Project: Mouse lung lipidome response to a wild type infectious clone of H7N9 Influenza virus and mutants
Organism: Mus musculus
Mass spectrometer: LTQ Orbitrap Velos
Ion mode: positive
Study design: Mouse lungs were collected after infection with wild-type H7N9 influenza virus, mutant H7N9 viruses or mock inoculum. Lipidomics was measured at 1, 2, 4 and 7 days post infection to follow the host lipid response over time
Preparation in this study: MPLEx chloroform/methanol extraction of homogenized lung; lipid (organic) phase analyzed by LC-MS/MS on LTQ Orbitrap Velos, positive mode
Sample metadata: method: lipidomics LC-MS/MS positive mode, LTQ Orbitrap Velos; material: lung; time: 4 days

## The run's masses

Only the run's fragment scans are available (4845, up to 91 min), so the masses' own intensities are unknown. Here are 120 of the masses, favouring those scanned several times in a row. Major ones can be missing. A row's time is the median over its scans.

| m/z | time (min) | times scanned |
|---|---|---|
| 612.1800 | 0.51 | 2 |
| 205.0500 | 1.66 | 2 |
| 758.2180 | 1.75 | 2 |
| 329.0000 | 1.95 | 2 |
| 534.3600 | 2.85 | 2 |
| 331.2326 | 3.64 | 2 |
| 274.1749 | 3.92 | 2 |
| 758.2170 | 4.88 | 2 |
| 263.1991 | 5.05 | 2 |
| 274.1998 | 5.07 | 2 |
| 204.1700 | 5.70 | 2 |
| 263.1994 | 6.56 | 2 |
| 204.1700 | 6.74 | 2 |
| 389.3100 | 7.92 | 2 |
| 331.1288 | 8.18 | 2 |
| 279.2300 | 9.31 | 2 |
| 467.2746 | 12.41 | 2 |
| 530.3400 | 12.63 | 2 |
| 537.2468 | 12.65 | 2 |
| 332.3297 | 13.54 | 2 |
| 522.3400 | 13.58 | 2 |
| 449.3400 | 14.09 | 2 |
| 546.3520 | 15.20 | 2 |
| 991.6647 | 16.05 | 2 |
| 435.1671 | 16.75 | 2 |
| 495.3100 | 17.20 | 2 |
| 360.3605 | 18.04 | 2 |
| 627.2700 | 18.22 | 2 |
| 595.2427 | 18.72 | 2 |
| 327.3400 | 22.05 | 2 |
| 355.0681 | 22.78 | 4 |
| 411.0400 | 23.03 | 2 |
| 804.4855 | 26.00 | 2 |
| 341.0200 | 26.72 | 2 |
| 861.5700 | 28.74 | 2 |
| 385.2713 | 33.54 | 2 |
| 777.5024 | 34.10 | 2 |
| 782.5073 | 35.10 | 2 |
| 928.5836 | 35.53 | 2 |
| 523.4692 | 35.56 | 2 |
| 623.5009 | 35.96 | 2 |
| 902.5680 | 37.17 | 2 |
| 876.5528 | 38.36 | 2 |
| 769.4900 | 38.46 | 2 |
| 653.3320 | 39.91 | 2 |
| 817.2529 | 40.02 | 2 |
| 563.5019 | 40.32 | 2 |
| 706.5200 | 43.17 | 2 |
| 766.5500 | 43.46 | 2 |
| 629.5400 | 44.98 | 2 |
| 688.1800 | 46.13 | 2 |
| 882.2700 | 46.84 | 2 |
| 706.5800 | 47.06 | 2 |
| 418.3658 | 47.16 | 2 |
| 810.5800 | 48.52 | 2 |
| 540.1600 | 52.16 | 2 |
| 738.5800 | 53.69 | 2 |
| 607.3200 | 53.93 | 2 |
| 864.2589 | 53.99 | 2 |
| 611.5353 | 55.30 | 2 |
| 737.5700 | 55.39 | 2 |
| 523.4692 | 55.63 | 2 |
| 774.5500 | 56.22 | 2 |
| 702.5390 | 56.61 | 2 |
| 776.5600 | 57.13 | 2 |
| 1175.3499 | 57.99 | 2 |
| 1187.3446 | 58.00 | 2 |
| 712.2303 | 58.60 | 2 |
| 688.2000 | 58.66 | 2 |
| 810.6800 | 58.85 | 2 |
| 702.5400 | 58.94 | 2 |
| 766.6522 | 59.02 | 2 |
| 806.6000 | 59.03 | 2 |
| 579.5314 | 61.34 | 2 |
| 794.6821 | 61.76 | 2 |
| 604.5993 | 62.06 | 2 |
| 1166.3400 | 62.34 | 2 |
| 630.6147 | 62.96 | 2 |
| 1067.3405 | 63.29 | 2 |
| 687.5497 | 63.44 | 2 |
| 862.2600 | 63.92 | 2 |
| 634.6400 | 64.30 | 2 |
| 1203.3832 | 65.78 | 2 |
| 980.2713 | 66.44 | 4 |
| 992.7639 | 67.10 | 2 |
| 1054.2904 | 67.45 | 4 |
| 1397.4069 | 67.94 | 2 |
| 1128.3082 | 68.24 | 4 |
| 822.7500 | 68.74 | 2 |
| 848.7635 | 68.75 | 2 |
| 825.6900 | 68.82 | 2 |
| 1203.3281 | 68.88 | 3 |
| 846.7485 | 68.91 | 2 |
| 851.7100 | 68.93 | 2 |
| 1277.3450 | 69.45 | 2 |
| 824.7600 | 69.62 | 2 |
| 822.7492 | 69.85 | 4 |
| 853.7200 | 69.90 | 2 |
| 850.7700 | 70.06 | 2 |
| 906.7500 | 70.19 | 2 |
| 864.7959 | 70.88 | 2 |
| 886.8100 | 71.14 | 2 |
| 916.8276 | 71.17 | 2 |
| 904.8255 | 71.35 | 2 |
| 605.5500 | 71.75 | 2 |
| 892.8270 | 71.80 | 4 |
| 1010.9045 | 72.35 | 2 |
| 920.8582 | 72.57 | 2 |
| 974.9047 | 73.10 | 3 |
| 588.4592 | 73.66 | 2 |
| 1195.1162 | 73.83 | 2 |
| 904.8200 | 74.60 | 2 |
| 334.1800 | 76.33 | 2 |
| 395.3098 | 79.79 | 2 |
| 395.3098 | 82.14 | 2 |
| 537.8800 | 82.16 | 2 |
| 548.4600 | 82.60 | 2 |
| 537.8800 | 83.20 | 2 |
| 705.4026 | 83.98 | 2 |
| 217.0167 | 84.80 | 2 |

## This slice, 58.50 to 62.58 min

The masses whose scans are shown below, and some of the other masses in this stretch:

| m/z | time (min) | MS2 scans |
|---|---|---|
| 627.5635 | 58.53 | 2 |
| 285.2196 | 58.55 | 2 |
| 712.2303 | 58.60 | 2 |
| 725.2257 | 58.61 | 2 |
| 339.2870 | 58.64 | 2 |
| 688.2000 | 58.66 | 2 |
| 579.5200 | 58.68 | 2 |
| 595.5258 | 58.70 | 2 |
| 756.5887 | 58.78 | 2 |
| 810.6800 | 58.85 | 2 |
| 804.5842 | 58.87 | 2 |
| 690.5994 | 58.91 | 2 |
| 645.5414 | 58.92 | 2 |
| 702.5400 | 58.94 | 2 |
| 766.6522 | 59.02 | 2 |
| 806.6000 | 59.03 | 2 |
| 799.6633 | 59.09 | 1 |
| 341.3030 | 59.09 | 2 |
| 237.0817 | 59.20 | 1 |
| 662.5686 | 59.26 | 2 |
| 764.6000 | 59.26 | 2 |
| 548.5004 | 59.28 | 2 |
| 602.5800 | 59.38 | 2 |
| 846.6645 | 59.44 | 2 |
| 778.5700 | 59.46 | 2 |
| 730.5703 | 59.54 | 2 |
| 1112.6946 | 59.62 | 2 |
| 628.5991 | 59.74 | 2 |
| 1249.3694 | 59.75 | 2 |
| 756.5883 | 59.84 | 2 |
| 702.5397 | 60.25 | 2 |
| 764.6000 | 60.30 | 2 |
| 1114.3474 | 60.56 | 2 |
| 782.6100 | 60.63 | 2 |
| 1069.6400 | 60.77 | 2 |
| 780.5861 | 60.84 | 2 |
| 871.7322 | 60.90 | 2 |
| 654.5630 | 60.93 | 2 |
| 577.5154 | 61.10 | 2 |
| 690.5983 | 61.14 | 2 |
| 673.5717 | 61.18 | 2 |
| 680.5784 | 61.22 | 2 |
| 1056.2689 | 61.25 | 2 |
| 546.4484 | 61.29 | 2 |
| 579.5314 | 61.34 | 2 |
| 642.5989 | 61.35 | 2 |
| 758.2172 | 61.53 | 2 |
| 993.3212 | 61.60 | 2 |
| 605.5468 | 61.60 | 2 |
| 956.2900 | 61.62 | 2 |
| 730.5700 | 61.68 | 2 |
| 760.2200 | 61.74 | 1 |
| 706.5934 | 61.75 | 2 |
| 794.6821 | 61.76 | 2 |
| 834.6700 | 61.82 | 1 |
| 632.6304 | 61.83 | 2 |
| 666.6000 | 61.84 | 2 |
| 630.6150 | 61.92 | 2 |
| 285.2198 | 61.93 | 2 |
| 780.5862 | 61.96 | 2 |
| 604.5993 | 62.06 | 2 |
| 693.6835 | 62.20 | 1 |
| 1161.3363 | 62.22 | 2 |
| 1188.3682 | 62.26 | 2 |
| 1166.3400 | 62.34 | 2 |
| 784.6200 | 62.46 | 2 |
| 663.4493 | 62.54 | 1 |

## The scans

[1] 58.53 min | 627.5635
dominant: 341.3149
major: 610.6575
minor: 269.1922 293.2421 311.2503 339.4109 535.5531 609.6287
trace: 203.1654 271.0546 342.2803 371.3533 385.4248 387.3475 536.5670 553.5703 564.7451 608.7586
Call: Ranked ion formulas (unconfirmed): C37H75N2O5+, score 0.13.

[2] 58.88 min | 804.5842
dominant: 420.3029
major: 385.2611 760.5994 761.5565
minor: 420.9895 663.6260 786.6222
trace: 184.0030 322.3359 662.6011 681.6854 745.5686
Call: Ion formula C47H83NO7P+; adduct and structure open. A better scan would help confirm this.

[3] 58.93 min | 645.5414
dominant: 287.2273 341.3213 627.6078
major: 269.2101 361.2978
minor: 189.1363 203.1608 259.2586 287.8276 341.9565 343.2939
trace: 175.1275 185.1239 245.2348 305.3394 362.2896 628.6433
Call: Best ion formula, uncertain: C41H73O5+. A better scan would help confirm this.

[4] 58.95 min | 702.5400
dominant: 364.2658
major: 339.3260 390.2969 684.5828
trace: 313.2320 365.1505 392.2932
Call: Best ion formula, uncertain: C39H77NO7P+. A better scan would help confirm this.

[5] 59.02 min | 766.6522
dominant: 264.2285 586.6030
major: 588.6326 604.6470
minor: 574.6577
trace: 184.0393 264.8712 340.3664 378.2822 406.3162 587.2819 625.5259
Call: C46H88NO7+; most likely C46H89NO8 as [M+H-H2O]+. No structure assigned. A better scan would help confirm this.

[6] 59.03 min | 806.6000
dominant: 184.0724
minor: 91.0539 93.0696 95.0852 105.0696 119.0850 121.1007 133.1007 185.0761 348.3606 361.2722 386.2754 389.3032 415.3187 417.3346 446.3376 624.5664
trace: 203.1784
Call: Best ion formula, uncertain: C47H85NO7P+.
Annotated peaks:
- 446.3376 C24H49NO4P+
- 417.3346 C27H45O3+
- 415.3187 C27H43O3+
- 389.3032 C25H41O3+
- 361.2722 C23H37O3+
- 348.3606 C24H46N+
- 184.0724 C5H15NO4P+
- 133.1007 C10H13+
- 121.1007 C9H13+
- 119.0850 C9H11+
- 105.0696 C8H9+
- 95.0852 C7H11+
- 93.0696 C7H9+
- 91.0539 C7H7+

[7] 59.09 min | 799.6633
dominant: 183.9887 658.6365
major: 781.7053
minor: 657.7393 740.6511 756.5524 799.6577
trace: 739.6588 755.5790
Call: Best ion formula, uncertain: C46H92N2O6P+. A better scan would help confirm this.

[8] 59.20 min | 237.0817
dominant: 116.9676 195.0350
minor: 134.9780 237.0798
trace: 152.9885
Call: Likely inorganic or metal-containing ion.

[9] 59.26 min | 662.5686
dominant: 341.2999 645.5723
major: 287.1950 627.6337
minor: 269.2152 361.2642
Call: Ion formula C41H76NO5+; adduct and structure open. A better scan would help confirm this. Much of the strong signal is not assigned to this ion.

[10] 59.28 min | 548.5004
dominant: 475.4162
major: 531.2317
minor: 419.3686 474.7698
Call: Ion formula C35H66NO3+; adduct and structure open. A better scan would help confirm this.

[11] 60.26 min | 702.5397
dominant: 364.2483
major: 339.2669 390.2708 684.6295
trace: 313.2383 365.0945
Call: Ion formula C39H77NO7P+; adduct and structure open. A better scan would help confirm this.

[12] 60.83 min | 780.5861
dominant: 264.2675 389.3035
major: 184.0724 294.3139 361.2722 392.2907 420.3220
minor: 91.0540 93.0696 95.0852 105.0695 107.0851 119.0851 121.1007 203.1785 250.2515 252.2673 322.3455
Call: Ion formula C45H83NO7P+; adduct and structure open.
Annotated peaks:
- 420.3220 C22H47NO4P+
- 392.2907 C20H43NO4P+
- 389.3035 C25H41O3+
- 361.2722 C23H37O3+
- 322.3455 C22H44N+
- 294.3139 C20H40N+
- 264.2675 C18H34N+
- 252.2673 C17H34N+
- 250.2515 C17H32N+
- 203.1785 C15H23+
- 184.0724 C5H15NO4P+
- 121.1007 C9H13+
- 119.0851 C9H11+
- 107.0851 C8H11+
- 105.0695 C8H9+
- 95.0852 C7H11+
- 93.0696 C7H9+
- 91.0540 C7H7+

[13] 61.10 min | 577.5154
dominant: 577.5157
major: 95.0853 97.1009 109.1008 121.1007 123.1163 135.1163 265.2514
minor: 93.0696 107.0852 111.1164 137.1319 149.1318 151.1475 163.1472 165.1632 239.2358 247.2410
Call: Ion formula C37H69O4+; adduct and structure open.
Annotated peaks:
- 577.5157 C37H69O4+ (precursor)
- 265.2514 C18H33O+
- 247.2410 C18H31+
- 239.2358 C16H31O+
- 165.1632 C12H21+
- 163.1472 C12H19+
- 151.1475 C11H19+
- 149.1318 C11H17+
- 137.1319 C10H17+
- 135.1163 C10H15+
- 123.1163 C9H15+
- 121.1007 C9H13+
- 111.1164 C8H15+
- 109.1008 C8H13+
- 107.0852 C8H11+
- 97.1009 C7H13+
- 95.0853 C7H11+
- 93.0696 C7H9+

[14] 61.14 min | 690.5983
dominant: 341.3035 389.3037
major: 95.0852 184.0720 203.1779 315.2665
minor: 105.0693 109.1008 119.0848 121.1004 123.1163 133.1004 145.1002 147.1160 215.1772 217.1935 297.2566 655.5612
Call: Lipid: DG 18:0_22:4 (C43H76O5, [M+NH4]+).
Annotated peaks:
- 655.5612 C43H75O4+ (loss of H2O + NH3)
- 389.3037 C25H41O3+
- 341.3035 C21H41O3+
- 315.2665 C22H35O+
- 297.2566 C22H33+
- 217.1935 C16H25+
- 203.1779 C15H23+
- 147.1160 C11H15+
- 145.1002 C11H13+
- 133.1004 C10H13+
- 123.1163 C9H15+
- 121.1004 C9H13+
- 119.0848 C9H11+
- 109.1008 C8H13+
- 105.0693 C8H9+
- 95.0852 C7H11+

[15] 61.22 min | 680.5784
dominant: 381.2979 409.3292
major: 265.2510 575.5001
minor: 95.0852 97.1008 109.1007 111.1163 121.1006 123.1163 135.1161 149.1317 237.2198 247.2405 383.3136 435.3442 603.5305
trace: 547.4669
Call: Level 3: TG 38:2 | C41H74O6 | [M+NH4]+. Only the total of carbons and double bonds is known.
Annotated peaks:
- 603.5305 C39H71O4+ (loss of C2H7NO2)
- 575.5001 C37H67O4+ (loss of C4H11NO2)
- 435.3442 C27H47O4+
- 409.3292 C25H45O4+
- 383.3136 C23H43O4+
- 381.2979 C23H41O4+
- 265.2510 C18H33O+
- 247.2405 C18H31+
- 237.2198 C16H29O+
- 149.1317 C11H17+
- 135.1161 C10H15+
- 123.1163 C9H15+
- 121.1006 C9H13+
- 111.1163 C8H15+
- 109.1007 C8H13+
- 97.1008 C7H13+
- 95.0852 C7H11+

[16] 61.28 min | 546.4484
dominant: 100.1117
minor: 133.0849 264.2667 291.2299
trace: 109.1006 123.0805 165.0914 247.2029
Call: Best ion formula, uncertain: C34H60NO4+.
Annotated peaks:
- 291.2299 C19H31O2+
- 264.2667 C18H34N+
- 100.1117 C6H14N+

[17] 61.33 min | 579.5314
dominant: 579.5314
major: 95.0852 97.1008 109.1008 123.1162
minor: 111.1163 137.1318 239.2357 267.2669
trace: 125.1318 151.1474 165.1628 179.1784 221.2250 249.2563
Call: Ion formula C37H71O4+; adduct and structure open.
Annotated peaks:
- 579.5314 C37H71O4+ (precursor)
- 267.2669 C18H35O+
- 249.2563 C18H33+
- 239.2357 C16H31O+
- 221.2250 C16H29+
- 165.1628 C12H21+
- 151.1474 C11H19+
- 137.1318 C10H17+
- 125.1318 C9H17+
- 123.1162 C9H15+
- 111.1163 C8H15+
- 109.1008 C8H13+
- 97.1008 C7H13+
- 95.0852 C7H11+

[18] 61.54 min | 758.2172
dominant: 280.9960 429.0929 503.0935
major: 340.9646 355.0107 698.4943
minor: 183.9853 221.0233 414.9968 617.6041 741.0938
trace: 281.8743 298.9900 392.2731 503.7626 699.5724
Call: Likely siloxane background ion. A better scan would help confirm this.

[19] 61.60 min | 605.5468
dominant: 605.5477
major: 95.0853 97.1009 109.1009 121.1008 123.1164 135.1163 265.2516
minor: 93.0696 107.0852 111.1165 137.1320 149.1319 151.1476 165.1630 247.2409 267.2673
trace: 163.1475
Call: C39H73O4+; most likely C39H74O5 as [M+H-H2O]+. No structure assigned.
Annotated peaks:
- 605.5477 C39H73O4+ (precursor)
- 267.2673 C18H35O+
- 265.2516 C18H33O+
- 247.2409 C18H31+
- 165.1630 C12H21+
- 163.1475 C12H19+
- 151.1476 C11H19+
- 149.1319 C11H17+
- 137.1320 C10H17+
- 135.1163 C10H15+
- 123.1164 C9H15+
- 121.1008 C9H13+
- 111.1165 C8H15+
- 109.1009 C8H13+
- 107.0852 C8H11+
- 97.1009 C7H13+
- 95.0853 C7H11+
- 93.0696 C7H9+

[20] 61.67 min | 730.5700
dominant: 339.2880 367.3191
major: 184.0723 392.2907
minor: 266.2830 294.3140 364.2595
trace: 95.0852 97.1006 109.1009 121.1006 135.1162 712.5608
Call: Ion formula C41H81NO7P+; adduct and structure open.
Annotated peaks:
- 392.2907 C20H43NO4P+
- 367.3191 C23H43O3+
- 364.2595 C18H39NO4P+
- 339.2880 C21H39O3+
- 294.3140 C20H40N+
- 266.2830 C18H36N+
- 184.0723 C5H15NO4P+

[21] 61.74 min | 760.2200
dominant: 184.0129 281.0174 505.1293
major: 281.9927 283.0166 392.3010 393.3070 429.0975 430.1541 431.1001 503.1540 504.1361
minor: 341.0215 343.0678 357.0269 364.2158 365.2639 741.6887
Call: Likely siloxane background ion. A better scan would help confirm this.

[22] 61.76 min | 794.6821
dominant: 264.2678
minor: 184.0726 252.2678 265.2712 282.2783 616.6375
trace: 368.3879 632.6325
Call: C48H92NO7+; most likely C48H93NO8 as [M+H-H2O]+. No structure assigned.
Annotated peaks:
- 616.6375 C42H82NO+ (loss of C6H10O6)
- 282.2783 C18H36NO+
- 264.2678 C18H34N+
- 252.2678 C17H34N+

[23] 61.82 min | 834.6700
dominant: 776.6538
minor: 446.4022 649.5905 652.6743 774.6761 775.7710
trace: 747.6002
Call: Best ion formula, uncertain: C48H93NNaO8+. Another ion of the same compound would help confirm this.

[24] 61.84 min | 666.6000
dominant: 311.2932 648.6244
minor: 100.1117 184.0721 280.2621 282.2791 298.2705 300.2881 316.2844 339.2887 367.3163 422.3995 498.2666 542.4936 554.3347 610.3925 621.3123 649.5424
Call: Best ion formula, uncertain: C41H80NO5+.
Annotated peaks:
- 339.2887 C21H39O3+
- 316.2844 C18H38NO3+
- 311.2932 C20H39O2+
- 300.2881 C18H38NO2+
- 280.2621 C18H34NO+

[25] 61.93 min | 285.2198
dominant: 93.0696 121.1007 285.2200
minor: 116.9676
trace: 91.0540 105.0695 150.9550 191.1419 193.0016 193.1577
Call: Ion formula C20H29O+; adduct and structure open. Class: Prenol lipids.
Annotated peaks:
- 285.2200 C20H29O+ (precursor)
- 121.1007 C9H13+ (loss of C11H16O)
- 93.0696 C7H9+ (loss of C13H20O)

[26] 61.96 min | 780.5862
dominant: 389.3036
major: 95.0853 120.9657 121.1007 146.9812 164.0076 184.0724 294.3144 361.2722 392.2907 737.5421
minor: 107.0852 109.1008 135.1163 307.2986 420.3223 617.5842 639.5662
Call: Ion formula C45H83NO7P+; adduct and structure open.
Annotated peaks:
- 737.5421 C43H78O7P+ (loss of C2H5N)
- 639.5662 C43H75O3+ (loss of C2H8NO4P)
- 617.5842 C41H77O3+ (loss of C4H6NO4P)
- 420.3223 C22H47NO4P+
- 392.2907 C20H43NO4P+
- 389.3036 C25H41O3+
- 361.2722 C23H37O3+
- 307.2986 C21H39O+
- 294.3144 C20H40N+
- 184.0724 C5H15NO4P+
- 135.1163 C10H15+
- 121.1007 C9H13+
- 109.1008 C8H13+
- 107.0852 C8H11+
- 95.0853 C7H11+

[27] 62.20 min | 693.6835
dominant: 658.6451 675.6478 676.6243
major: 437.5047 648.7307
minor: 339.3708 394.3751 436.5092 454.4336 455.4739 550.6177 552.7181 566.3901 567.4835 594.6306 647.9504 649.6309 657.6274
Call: Likely inorganic or metal-containing ion.

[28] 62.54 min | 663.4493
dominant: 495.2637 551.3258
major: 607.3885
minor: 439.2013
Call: Likely Tris(2,4-di-tert-butylphenyl)phosphate, CC(C)(C)c1ccc(OP(=O)(Oc2ccc(C(C)(C)C)cc2C(C)(C)C)Oc2ccc(C(C)(C)C)cc2C(C)(C)C)c(C(C)(C)C)c1 (C42H63O4P, [M+H]+). Class: Organic phosphoric acids and derivatives.
Possible structures for C42H63O4P [M+H]+ (probability):
- Tris(2,4-di-tert-butylphenyl)phosphate, CC(C)(C)c1ccc(OP(=O)(Oc2ccc(C(C)(C)C)cc2C(C)(C)C)Oc2ccc(C(C)(C)C)cc2C(C)(C)C)c(C(C)(C)C)c1 0.80
- tris(3,5-ditert-butylphenyl) phosphate, CC(C)(C)c1cc(OP(=O)(Oc2cc(C(C)(C)C)cc(C(C)(C)C)c2)Oc2cc(C(C)(C)C)cc(C(C)(C)C)c2)cc(C(C)(C)C)c1 0.04
- other 0.16
Annotated peaks:
- 607.3885 C38H56O4P+ (loss of C4H8)
- 551.3258 C34H48O4P+ (loss of C8H16)
- 495.2637 C30H40O4P+ (loss of C12H24)
- 439.2013 C26H32O4P+

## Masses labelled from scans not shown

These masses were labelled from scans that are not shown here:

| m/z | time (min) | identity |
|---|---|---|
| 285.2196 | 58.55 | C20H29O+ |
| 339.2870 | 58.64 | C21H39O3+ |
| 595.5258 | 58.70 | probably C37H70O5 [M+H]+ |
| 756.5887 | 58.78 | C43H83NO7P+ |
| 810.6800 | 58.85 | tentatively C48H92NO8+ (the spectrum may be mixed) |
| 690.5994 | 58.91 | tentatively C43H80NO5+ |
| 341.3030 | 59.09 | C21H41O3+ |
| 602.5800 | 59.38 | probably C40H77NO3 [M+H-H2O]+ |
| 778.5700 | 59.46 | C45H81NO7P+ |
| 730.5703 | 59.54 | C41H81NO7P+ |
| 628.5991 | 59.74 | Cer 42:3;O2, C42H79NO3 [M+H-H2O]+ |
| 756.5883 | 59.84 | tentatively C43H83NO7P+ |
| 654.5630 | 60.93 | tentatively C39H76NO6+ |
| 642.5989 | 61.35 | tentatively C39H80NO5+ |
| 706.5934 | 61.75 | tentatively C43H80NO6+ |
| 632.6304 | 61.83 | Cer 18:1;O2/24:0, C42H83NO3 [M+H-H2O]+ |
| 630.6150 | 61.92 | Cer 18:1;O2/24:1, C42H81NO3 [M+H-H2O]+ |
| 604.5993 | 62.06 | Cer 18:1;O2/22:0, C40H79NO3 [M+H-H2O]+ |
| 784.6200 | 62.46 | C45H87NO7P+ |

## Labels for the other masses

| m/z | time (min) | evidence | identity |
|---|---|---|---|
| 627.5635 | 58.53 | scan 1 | not assigned |
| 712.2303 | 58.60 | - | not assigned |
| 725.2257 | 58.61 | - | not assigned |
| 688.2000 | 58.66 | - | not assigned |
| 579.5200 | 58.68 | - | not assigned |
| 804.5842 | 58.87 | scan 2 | probably C47H83NO7P+ |
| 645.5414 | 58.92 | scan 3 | tentatively C41H73O5+ |
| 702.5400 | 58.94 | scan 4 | tentatively C39H77NO7P+ |
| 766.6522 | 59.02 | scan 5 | probably C46H89NO8 [M+H-H2O]+ |
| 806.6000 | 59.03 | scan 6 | tentatively C47H85NO7P+ |
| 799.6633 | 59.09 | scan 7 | tentatively C46H92N2O6P+ |
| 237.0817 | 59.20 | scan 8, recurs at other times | probably an inorganic or metal-containing ion (perhaps background, or a peak's tail) |
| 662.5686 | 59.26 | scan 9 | probably C41H76NO5+ (the spectrum may be mixed) |
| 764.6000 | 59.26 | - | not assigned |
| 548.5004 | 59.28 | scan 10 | probably C35H66NO3+ |
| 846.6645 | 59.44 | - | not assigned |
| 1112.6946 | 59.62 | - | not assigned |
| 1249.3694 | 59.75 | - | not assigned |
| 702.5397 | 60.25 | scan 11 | probably C39H77NO7P+ |
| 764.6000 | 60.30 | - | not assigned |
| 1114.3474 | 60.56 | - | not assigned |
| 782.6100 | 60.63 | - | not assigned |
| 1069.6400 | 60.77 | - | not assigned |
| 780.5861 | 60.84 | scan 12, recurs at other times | C45H83NO7P+ (perhaps background, or a peak's tail) |
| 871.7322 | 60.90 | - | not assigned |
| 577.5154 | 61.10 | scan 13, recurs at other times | C37H69O4+ (perhaps background, or a peak's tail) |
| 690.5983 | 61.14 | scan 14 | DG 18:0_22:4, C43H76O5 [M+NH4]+ |
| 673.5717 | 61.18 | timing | probably [M+H]+ of the molecule that gives 690.5983 (DG 18:0_22:4) |
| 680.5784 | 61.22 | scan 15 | TG 38:2, C41H74O6 [M+NH4]+ |
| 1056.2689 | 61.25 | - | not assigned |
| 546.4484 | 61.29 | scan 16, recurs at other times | tentatively C34H60NO4+ (perhaps background, or a peak's tail) |
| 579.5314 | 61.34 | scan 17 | C37H71O4+ |
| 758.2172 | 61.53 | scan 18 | probably a siloxane background ion |
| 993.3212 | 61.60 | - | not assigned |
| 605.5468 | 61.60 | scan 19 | probably C39H74O5 [M+H-H2O]+ |
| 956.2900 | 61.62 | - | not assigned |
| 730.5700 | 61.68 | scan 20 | C41H81NO7P+ |
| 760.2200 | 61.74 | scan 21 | probably a siloxane background ion |
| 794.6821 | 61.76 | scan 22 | probably C48H93NO8 [M+H-H2O]+ |
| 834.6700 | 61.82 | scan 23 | tentatively C48H93NNaO8+ |
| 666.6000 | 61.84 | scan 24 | tentatively C41H80NO5+ |
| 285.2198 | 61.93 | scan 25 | C20H29O+ |
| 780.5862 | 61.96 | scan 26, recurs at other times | C45H83NO7P+ (perhaps background, or a peak's tail) |
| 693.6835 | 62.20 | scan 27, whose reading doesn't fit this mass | not assigned |
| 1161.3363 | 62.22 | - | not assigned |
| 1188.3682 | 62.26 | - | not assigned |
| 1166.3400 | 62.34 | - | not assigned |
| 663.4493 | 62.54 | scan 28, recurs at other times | likely Tris(2,4-di-tert-butylphenyl)phosphate, C42H63O4P [M+H]+, usually a lab contaminant (perhaps background, or a peak's tail) |

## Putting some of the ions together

- At 61.14 min, 2 masses probably come from one molecule, DG 18:0_22:4 (C43H76O5): 690.5983 [M+NH4]+ and 673.5717 [M+H]+.